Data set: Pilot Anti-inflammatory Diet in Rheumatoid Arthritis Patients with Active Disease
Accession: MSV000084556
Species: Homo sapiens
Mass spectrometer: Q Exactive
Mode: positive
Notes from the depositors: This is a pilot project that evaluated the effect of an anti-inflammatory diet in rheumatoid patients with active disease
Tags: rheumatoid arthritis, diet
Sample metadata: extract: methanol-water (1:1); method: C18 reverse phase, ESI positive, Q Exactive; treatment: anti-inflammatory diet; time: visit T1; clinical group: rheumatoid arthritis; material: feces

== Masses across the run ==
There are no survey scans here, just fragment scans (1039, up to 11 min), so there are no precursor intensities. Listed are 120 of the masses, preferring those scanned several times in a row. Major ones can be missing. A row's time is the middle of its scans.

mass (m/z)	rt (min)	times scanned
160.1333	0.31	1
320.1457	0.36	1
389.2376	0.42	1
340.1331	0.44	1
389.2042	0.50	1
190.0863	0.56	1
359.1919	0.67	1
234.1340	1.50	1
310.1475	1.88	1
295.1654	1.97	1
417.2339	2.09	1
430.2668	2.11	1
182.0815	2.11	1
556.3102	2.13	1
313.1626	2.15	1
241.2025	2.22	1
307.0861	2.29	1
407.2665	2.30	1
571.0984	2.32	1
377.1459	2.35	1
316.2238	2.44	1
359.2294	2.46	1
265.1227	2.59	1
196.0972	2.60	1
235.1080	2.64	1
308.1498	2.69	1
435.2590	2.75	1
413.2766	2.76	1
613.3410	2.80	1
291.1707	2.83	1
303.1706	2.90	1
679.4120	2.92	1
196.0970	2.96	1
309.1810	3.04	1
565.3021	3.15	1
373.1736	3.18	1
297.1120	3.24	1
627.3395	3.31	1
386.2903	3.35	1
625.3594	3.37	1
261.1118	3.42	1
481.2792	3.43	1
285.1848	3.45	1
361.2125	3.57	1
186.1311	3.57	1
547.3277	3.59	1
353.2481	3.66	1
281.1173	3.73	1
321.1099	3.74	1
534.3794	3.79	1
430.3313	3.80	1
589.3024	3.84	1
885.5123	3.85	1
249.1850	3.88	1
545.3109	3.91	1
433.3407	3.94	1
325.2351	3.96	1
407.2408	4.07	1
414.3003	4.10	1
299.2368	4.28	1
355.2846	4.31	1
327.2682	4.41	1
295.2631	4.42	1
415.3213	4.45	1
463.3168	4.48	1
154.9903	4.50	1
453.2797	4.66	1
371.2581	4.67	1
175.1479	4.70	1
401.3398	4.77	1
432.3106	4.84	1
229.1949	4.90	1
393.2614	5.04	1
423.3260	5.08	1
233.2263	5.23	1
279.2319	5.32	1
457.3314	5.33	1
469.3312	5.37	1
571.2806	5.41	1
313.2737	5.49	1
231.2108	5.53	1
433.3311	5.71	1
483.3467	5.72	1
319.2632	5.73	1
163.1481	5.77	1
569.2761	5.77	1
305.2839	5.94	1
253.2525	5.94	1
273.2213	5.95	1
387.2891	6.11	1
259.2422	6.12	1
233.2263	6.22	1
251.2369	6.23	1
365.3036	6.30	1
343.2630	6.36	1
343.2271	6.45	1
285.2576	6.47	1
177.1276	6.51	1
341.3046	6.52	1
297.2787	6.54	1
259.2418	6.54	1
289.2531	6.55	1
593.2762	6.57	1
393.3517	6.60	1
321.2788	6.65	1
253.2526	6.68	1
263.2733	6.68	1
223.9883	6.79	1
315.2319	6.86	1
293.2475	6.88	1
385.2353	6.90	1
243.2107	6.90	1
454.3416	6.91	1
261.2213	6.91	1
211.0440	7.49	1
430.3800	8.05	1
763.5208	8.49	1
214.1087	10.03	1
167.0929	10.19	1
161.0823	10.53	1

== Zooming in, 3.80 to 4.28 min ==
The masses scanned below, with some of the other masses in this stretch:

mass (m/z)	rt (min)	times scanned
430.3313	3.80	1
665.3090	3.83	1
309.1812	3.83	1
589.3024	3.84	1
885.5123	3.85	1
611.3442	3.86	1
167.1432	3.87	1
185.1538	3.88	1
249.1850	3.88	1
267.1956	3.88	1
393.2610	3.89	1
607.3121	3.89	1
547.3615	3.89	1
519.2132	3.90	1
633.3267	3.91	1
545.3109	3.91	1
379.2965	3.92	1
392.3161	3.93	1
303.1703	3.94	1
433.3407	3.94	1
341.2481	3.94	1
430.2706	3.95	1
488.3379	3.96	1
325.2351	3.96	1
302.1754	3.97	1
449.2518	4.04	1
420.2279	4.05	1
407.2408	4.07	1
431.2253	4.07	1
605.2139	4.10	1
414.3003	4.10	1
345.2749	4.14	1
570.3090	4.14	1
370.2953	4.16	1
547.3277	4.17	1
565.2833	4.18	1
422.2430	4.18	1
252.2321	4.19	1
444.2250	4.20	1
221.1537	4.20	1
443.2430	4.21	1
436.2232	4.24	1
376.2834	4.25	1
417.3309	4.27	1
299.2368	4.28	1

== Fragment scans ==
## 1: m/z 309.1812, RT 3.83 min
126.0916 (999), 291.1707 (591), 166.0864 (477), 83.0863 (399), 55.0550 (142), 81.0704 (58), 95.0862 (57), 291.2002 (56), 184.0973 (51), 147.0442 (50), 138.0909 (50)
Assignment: Ion formula probably C16H25N2O4+. This spectrum alone may not be enough to confirm it. Estimated probability 0.74.
Peak assignments:
- m/z 55.0550 C4H7+
- m/z 81.0704 C6H9+
- m/z 83.0863 C6H11+
- m/z 95.0862 C7H11+
- m/z 126.0916 C7H12NO+
- m/z 138.0909 C8H12NO+
- m/z 147.0442 C9H7O2+
- m/z 166.0864 C9H12NO2+
- m/z 184.0973 C9H14NO3+
- m/z 291.1707 C16H23N2O3+ (loss of H2O)

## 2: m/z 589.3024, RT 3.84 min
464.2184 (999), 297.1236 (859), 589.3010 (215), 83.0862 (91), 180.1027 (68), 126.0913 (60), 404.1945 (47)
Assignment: Ion C33H41N4O6+, likely [M+H]+ of C33H40N4O6; structure open. Estimated probability 0.78.
Candidates for C33H40N4O6 [M+H]+, with the chance of each:
- C=CC1=C(C)C(C=c2[nH]c(=Cc3[nH]c(CC4NC(=O)C(C)C4CC)c(C)c3CCC(=O)O)c(CCC(=O)O)c2C)=NC1=O 0.44
- other 0.56
Peak assignments:
- m/z 83.0862 C6H11+
- m/z 126.0913 C7H12NO+
- m/z 180.1027 C10H14NO2+
- m/z 297.1236 C17H17N2O3+
- m/z 464.2184 C26H30N3O5+
- m/z 589.3010 C33H41N4O6+ (precursor)

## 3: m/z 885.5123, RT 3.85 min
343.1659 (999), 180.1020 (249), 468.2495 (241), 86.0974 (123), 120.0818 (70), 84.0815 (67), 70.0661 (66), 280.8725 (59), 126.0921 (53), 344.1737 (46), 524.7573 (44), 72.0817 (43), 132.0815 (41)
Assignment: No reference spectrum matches. Formula: undetermined. Fragments with one fitting formula: 126.0921 C7H12NO+, 84.0815 C5H10N+.

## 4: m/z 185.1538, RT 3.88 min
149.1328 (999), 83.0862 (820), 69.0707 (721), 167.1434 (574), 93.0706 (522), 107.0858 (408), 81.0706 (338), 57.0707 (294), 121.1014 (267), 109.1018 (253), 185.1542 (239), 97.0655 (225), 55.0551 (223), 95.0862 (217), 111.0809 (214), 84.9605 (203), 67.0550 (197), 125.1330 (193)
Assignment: Likely delta-Undecalactone, CCCCCCC1CCCC(=O)O1 or a close isomer (C11H20O2, [M+H]+). Estimated probability 0.79.
Candidates, with the chance of each:
- delta-Undecalactone, CCCCCCC1CCCC(=O)O1 as [M+H]+ 0.16
- 11-hydroxyundecanoic acid, O=C(O)CCCCCCCCCCO as [M+H-H2O]+ 0.06
- CCCCCCC1(C)CCC(=O)O1 as [M+H]+ 0.04
- other 0.74
Peak assignments:
- m/z 55.0551 C4H7+
- m/z 57.0707 C4H9+
- m/z 67.0550 C5H7+
- m/z 69.0707 C5H9+
- m/z 81.0706 C6H9+
- m/z 83.0862 C6H11+
- m/z 93.0706 C7H9+
- m/z 95.0862 C7H11+ (loss of C4H10O2)
- m/z 97.0655 C6H9O+ (loss of C5H12O)
- m/z 107.0858 C8H11+
- m/z 109.1018 C8H13+ (loss of C3H8O2)
- m/z 111.0809 C7H11O+ (loss of C4H10O)
- m/z 121.1014 C9H13+
- m/z 125.1330 C9H17+ (loss of C2H4O2)
- m/z 149.1328 C11H17+ (loss of 2 H2O)
- m/z 167.1434 C11H19O+ (loss of H2O)
- m/z 185.1542 C11H21O2+ (precursor)

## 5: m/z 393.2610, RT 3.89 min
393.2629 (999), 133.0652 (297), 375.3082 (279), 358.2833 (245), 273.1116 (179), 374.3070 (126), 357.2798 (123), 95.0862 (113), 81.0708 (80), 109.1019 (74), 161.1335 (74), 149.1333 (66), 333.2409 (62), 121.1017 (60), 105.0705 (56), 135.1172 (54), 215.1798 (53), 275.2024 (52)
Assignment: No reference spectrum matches. Formula: undetermined. Precursor loses C2H4O2 to 333.2409. Fragments with one fitting formula: 161.1335 C12H17+, 149.1333 C11H17+, 135.1172 C10H15+, 121.1017 C9H13+, 109.1019 C8H13+, 105.0705 C8H9+, 95.0862 C7H11+, 81.0708 C6H9+.

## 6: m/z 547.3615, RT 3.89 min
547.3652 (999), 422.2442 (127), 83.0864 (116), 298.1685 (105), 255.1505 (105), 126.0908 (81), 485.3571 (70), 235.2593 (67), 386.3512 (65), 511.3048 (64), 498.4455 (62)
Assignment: Ion formula probably C30H52NaO7+. Another ion of the same compound would help confirm this.

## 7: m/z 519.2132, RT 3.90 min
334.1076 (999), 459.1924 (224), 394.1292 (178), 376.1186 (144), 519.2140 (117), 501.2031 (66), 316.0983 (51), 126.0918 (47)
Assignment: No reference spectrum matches. Tentative formulas, best first: C29H31N2O7+ 0.70. If right, neutral C29H30N2O7, [M+H]+. If C29H31N2O7+: fragments: 501.2031 C29H29N2O6+, 459.1924 C27H27N2O5+, 394.1292 C22H20NO6+, 376.1186 C22H18NO5+, 334.1076 C20H16NO4+, 316.0983 C20H14NO3+, 126.0918 C7H12NO+. Precursor loses C2H4O2 to 459.1924.

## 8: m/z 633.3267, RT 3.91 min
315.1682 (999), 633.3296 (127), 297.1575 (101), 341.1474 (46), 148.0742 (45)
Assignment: Ion C33H46N4NaO7+, likely [M+Na]+ of C33H46N4O7; structure open. Another ion of the same compound would help confirm this. Estimated probability 0.78.
Peak assignments:
- m/z 148.0742 C7H11NNaO+
- m/z 633.3296 C33H46N4NaO7+ (precursor)

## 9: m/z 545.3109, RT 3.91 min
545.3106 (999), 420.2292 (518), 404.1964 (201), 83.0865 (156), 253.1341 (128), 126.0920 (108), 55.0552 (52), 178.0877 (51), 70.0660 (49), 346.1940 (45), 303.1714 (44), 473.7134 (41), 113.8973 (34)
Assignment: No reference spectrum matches. Formula: undetermined. Fragments with one fitting formula: 126.0920 C7H12NO+, 70.0660 C4H8N+.

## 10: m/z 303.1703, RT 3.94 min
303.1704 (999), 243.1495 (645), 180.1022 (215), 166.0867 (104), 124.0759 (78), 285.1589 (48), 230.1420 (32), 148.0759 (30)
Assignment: Tentatively CCC1=C(C)C(=O)NC1=Cc1[nH]c(C)c(CCC(=O)O)c1C or a related isomer (C17H22N2O3, [M+H]+). Estimated probability 0.51. Likely class: Tetrapyrroles and derivatives.
Candidates for C17H22N2O3 [M+H]+, with the chance of each:
- CCC1=C(C)C(=O)NC1=Cc1[nH]c(C)c(CCC(=O)O)c1C 0.29
- CCC1=C(CC)C(=Cc2[nH]cc(CCC(=O)O)c2C)NC1=O 0.05
- CCC1=C(C)C(=O)NC1=Cc1cc(C)c(CCCC(=O)O)[nH]1 0.04
- other 0.62
Peak assignments:
- m/z 124.0759 C7H10NO+
- m/z 148.0759 C9H10NO+
- m/z 166.0867 C9H12NO2+
- m/z 180.1022 C10H14NO2+
- m/z 243.1495 C15H19N2O+ (loss of C2H4O2)
- m/z 303.1704 C17H23N2O3+ (precursor)

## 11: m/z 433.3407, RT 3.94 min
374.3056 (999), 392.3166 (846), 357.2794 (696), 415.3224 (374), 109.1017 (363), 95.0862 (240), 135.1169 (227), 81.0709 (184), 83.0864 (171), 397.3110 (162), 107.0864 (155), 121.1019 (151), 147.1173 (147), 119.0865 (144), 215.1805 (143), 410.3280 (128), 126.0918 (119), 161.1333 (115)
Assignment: Ion formula probably C26H45N2O3+. Another ion of the same compound would help confirm this. Estimated probability 0.67.
Peak assignments:
- m/z 81.0709 C6H9+
- m/z 83.0864 C6H11+
- m/z 95.0862 C7H11+
- m/z 107.0864 C8H11+
- m/z 109.1017 C8H13+
- m/z 119.0865 C9H11+
- m/z 121.1019 C9H13+
- m/z 126.0918 C7H12NO+
- m/z 135.1169 C10H15+
- m/z 147.1173 C11H15+
- m/z 161.1333 C12H17+
- m/z 215.1805 C16H23+
- m/z 357.2794 C24H37O2+ (loss of C2H8N2O)
- m/z 374.3056 C24H40NO2+ (loss of C2H5NO)
- m/z 392.3166 C24H42NO3+ (loss of C2H3N)

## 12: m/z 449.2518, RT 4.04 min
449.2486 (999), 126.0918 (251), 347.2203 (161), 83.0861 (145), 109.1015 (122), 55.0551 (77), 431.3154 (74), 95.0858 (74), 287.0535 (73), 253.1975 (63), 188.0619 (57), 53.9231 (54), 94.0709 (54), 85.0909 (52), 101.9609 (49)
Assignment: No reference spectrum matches. Formula: undetermined. Fragments with one fitting formula: 126.0918 C7H12NO+, 109.1015 C8H13+, 95.0858 C7H11+, 83.0861 C6H11+.

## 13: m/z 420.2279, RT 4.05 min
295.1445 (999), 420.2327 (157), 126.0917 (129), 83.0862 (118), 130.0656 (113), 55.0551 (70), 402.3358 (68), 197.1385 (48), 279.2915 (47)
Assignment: Ion formula probably C25H30N3O3+. Estimated probability 0.71.
Peak assignments:
- m/z 55.0551 C4H7+
- m/z 83.0862 C6H11+
- m/z 126.0917 C7H12NO+
- m/z 130.0656 C9H8N+
- m/z 295.1445 C18H19N2O2+
- m/z 420.2327 C25H30N3O3+ (precursor)

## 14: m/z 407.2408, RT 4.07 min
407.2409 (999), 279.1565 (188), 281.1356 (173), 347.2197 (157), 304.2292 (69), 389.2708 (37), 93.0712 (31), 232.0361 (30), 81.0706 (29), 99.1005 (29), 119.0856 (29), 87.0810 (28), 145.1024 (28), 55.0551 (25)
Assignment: Ion formula probably C21H36NaO6+. Estimated probability 0.83.
Peak assignments:
- m/z 55.0551 C4H7+
- m/z 81.0706 C6H9+
- m/z 87.0810 C5H11O+
- m/z 119.0856 C9H11+
- m/z 145.1024 C11H13+
- m/z 279.1565 C14H24NaO4+
- m/z 281.1356 C13H22NaO5+
- m/z 347.2197 C19H32NaO4+ (loss of C2H4O2)
- m/z 407.2409 C21H36NaO6+ (precursor)

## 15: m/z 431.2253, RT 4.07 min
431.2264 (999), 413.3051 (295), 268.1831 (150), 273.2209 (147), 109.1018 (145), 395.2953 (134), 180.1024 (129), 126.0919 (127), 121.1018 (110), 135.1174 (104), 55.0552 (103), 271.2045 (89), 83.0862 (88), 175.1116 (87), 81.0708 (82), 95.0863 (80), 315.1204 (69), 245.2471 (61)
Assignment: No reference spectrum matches. Formula: undetermined. Fragments with one fitting formula: 135.1174 C10H15+, 126.0919 C7H12NO+, 121.1018 C9H13+, 109.1018 C8H13+, 95.0863 C7H11+, 83.0862 C6H11+.

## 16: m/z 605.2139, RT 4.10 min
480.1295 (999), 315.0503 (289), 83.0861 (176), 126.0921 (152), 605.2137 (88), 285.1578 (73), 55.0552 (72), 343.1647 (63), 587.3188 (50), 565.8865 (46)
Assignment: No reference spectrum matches. Tentative formulas, best first: C32H33N2O10+ 0.20. Fragments with one fitting formula: 126.0921 C7H12NO+, 83.0861 C6H11+.

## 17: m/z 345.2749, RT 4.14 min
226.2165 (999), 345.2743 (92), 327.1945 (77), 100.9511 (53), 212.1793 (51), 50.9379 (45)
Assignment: Ion C18H37N2O4+, likely [M+H]+ of C18H36N2O4; structure open. Estimated probability 0.75.
Candidates for C18H36N2O4 [M+H]+, with the chance of each:
- CCCCCCCCCCCC(=O)NCCN(CCO)CC(=O)O 0.39
- other 0.61
Peak assignments:
- m/z 226.2165 C14H28NO+
- m/z 345.2743 C18H37N2O4+ (precursor)

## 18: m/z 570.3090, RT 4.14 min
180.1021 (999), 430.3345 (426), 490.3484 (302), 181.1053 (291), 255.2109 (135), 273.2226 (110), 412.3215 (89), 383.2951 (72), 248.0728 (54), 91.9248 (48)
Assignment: Ion C29H48NO8S+, likely [M+H]+ of C29H47NO8S; structure open. A better scan would help confirm this. Estimated probability 0.78.
Peak assignments:
- m/z 180.1021 C10H14NO2+
- m/z 255.2109 C19H27+
- m/z 273.2226 C19H29O+
- m/z 383.2951 C26H39O2+
- m/z 412.3215 C27H42NO2+

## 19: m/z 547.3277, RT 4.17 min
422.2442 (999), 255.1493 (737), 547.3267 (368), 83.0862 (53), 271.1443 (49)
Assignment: Ion C32H43N4O4+, likely [M+H]+ of C32H42N4O4; structure open. Estimated probability 0.77.
Peak assignments:
- m/z 83.0862 C6H11+
- m/z 255.1493 C16H19N2O+
- m/z 271.1443 C16H19N2O2+
- m/z 422.2442 C25H32N3O3+
- m/z 547.3267 C32H43N4O4+ (precursor)

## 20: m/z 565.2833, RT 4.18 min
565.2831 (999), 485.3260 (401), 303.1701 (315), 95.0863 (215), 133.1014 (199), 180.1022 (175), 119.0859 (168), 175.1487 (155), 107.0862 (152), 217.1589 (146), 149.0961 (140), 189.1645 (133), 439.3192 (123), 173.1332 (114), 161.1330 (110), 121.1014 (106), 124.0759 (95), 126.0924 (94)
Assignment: Ion formula probably C30H45O8S+. Estimated probability 0.53.
Peak assignments:
- m/z 95.0863 C7H11+
- m/z 107.0862 C8H11+
- m/z 119.0859 C9H11+
- m/z 121.1014 C9H13+
- m/z 133.1014 C10H13+
- m/z 149.0961 C10H13O+
- m/z 161.1330 C12H17+
- m/z 173.1332 C13H17+
- m/z 175.1487 C13H19+
- m/z 189.1645 C14H21+
- m/z 217.1589 C15H21O+
- m/z 485.3260 C30H45O5+ (loss of SO3)
- m/z 565.2831 C30H45O8S+ (precursor)

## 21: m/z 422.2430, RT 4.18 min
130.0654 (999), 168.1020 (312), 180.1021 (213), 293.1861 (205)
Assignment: Ion C25H32N3O3+, likely [M+H]+ of C25H31N3O3; structure open. Estimated probability 0.90.
Peak assignments:
- m/z 130.0654 C9H8N+
- m/z 168.1020 C9H14NO2+
- m/z 180.1021 C10H14NO2+
- m/z 293.1861 C16H25N2O3+

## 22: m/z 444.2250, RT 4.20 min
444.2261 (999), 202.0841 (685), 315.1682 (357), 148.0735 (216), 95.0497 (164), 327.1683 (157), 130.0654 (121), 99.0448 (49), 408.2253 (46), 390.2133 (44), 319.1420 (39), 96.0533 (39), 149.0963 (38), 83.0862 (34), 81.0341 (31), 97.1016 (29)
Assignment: Elutes with scan 21, and the two masses fit one molecule, C25H31N3O3, as [M+H]+ there and [M+Na]+ here. That would make the ion C25H31N3NaO3+.
Peak assignments:
- m/z 81.0341 C5H5O+
- m/z 83.0862 C6H11+
- m/z 95.0497 C6H7O+
- m/z 97.1016 C7H13+
- m/z 99.0448 C5H7O2+
- m/z 130.0654 C9H8N+
- m/z 148.0735 C7H11NNaO+
- m/z 149.0963 C10H13O+
- m/z 202.0841 C10H13NNaO2+
- m/z 315.1682 C16H24N2NaO3+
- m/z 319.1420 C18H20N2NaO2+
- m/z 327.1683 C17H24N2NaO3+
- m/z 444.2261 C25H31N3NaO3+ (precursor)

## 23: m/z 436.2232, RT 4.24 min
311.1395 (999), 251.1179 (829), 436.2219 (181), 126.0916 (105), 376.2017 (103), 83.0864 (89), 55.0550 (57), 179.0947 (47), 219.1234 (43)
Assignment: Ion formula probably C25H30N3O4+. Estimated probability 0.87.
Peak assignments:
- m/z 55.0550 C4H7+
- m/z 83.0864 C6H11+
- m/z 126.0916 C7H12NO+
- m/z 251.1179 C16H15N2O+
- m/z 311.1395 C18H19N2O3+
- m/z 376.2017 C23H26N3O2+ (loss of C2H4O2)
- m/z 436.2219 C25H30N3O4+ (precursor)

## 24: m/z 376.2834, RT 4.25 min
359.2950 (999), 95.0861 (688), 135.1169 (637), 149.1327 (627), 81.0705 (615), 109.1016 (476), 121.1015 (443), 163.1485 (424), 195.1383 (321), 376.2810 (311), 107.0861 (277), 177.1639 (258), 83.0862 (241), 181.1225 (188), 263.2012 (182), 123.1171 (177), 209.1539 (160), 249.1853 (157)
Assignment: Ion formula probably C23H38NO3+. Estimated probability 0.76.
Peak assignments:
- m/z 81.0705 C6H9+
- m/z 83.0862 C6H11+
- m/z 95.0861 C7H11+
- m/z 107.0861 C8H11+
- m/z 109.1016 C8H13+
- m/z 121.1015 C9H13+
- m/z 123.1171 C9H15+
- m/z 135.1169 C10H15+
- m/z 149.1327 C11H17+
- m/z 163.1485 C12H19+
- m/z 177.1639 C13H21+
- m/z 181.1225 C11H17O2+
- m/z 195.1383 C12H19O2+
- m/z 209.1539 C13H21O2+
- m/z 249.1853 C16H25O2+
- m/z 263.2012 C17H27O2+

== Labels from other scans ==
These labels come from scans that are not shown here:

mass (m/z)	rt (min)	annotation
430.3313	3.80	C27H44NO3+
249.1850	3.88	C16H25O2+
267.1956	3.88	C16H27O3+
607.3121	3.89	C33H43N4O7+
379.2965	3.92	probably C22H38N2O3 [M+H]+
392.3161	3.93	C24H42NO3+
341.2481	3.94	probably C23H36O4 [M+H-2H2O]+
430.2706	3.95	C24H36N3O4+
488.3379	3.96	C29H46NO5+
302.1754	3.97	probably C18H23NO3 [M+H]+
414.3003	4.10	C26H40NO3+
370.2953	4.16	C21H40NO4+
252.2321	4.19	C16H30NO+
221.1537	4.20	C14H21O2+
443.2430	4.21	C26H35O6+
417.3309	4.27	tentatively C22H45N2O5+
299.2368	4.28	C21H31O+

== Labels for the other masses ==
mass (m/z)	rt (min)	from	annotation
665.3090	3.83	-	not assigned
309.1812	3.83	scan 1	tentatively C16H25N2O4+
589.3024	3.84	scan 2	probably C33H40N4O6 [M+H]+
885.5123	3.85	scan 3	not assigned
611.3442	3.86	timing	probably [M+H]+ of the molecule that gives 633.3267 (C33H46N4O7)
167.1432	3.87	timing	probably [M+H-H2O]+ of the molecule that gives 185.1538 (likely delta-Undecalactone or an isomer)
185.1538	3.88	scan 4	likely delta-Undecalactone or an isomer, C11H20O2 [M+H]+
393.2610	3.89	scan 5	not assigned
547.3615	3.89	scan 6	tentatively C30H52NaO7+
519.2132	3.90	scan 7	not assigned
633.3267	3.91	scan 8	probably C33H46N4O7 [M+Na]+
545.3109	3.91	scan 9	not assigned
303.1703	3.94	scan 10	tentatively CCC1=C(C)C(=O)NC1=Cc1[nH]c(C)c(CCC(=O)O)c1C or an isomer, C17H22N2O3 [M+H]+
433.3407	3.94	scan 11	tentatively C26H45N2O3+
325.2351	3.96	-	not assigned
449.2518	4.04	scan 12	not assigned
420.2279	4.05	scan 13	tentatively C25H30N3O3+
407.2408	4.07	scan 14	tentatively C21H36NaO6+
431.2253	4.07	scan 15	not assigned
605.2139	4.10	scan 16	not assigned
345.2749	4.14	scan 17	probably C18H36N2O4 [M+H]+
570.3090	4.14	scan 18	probably C29H47NO8S [M+H]+
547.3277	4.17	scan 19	probably C32H42N4O4 [M+H]+
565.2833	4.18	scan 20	tentatively C30H45O8S+
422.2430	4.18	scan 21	probably C25H31N3O3 [M+H]+
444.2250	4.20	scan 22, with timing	probably [M+Na]+ of the molecule that gives 422.2430 (C25H31N3O3)
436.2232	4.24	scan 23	tentatively C25H30N3O4+
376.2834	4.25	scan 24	tentatively C23H38NO3+

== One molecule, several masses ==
- At 3.88 min, 2 masses probably come from one molecule, likely delta-Undecalactone or an isomer (C11H20O2): 185.1538 [M+H]+ and 167.1432 [M+H-H2O]+.
- At 3.91 min, 2 masses probably come from one molecule, C33H46N4O7: 633.3267 [M+Na]+ and 611.3442 [M+H]+.
- At 4.18 min, 2 masses probably come from one molecule, C25H31N3O3: 422.2430 [M+H]+ and 444.2250 [M+Na]+.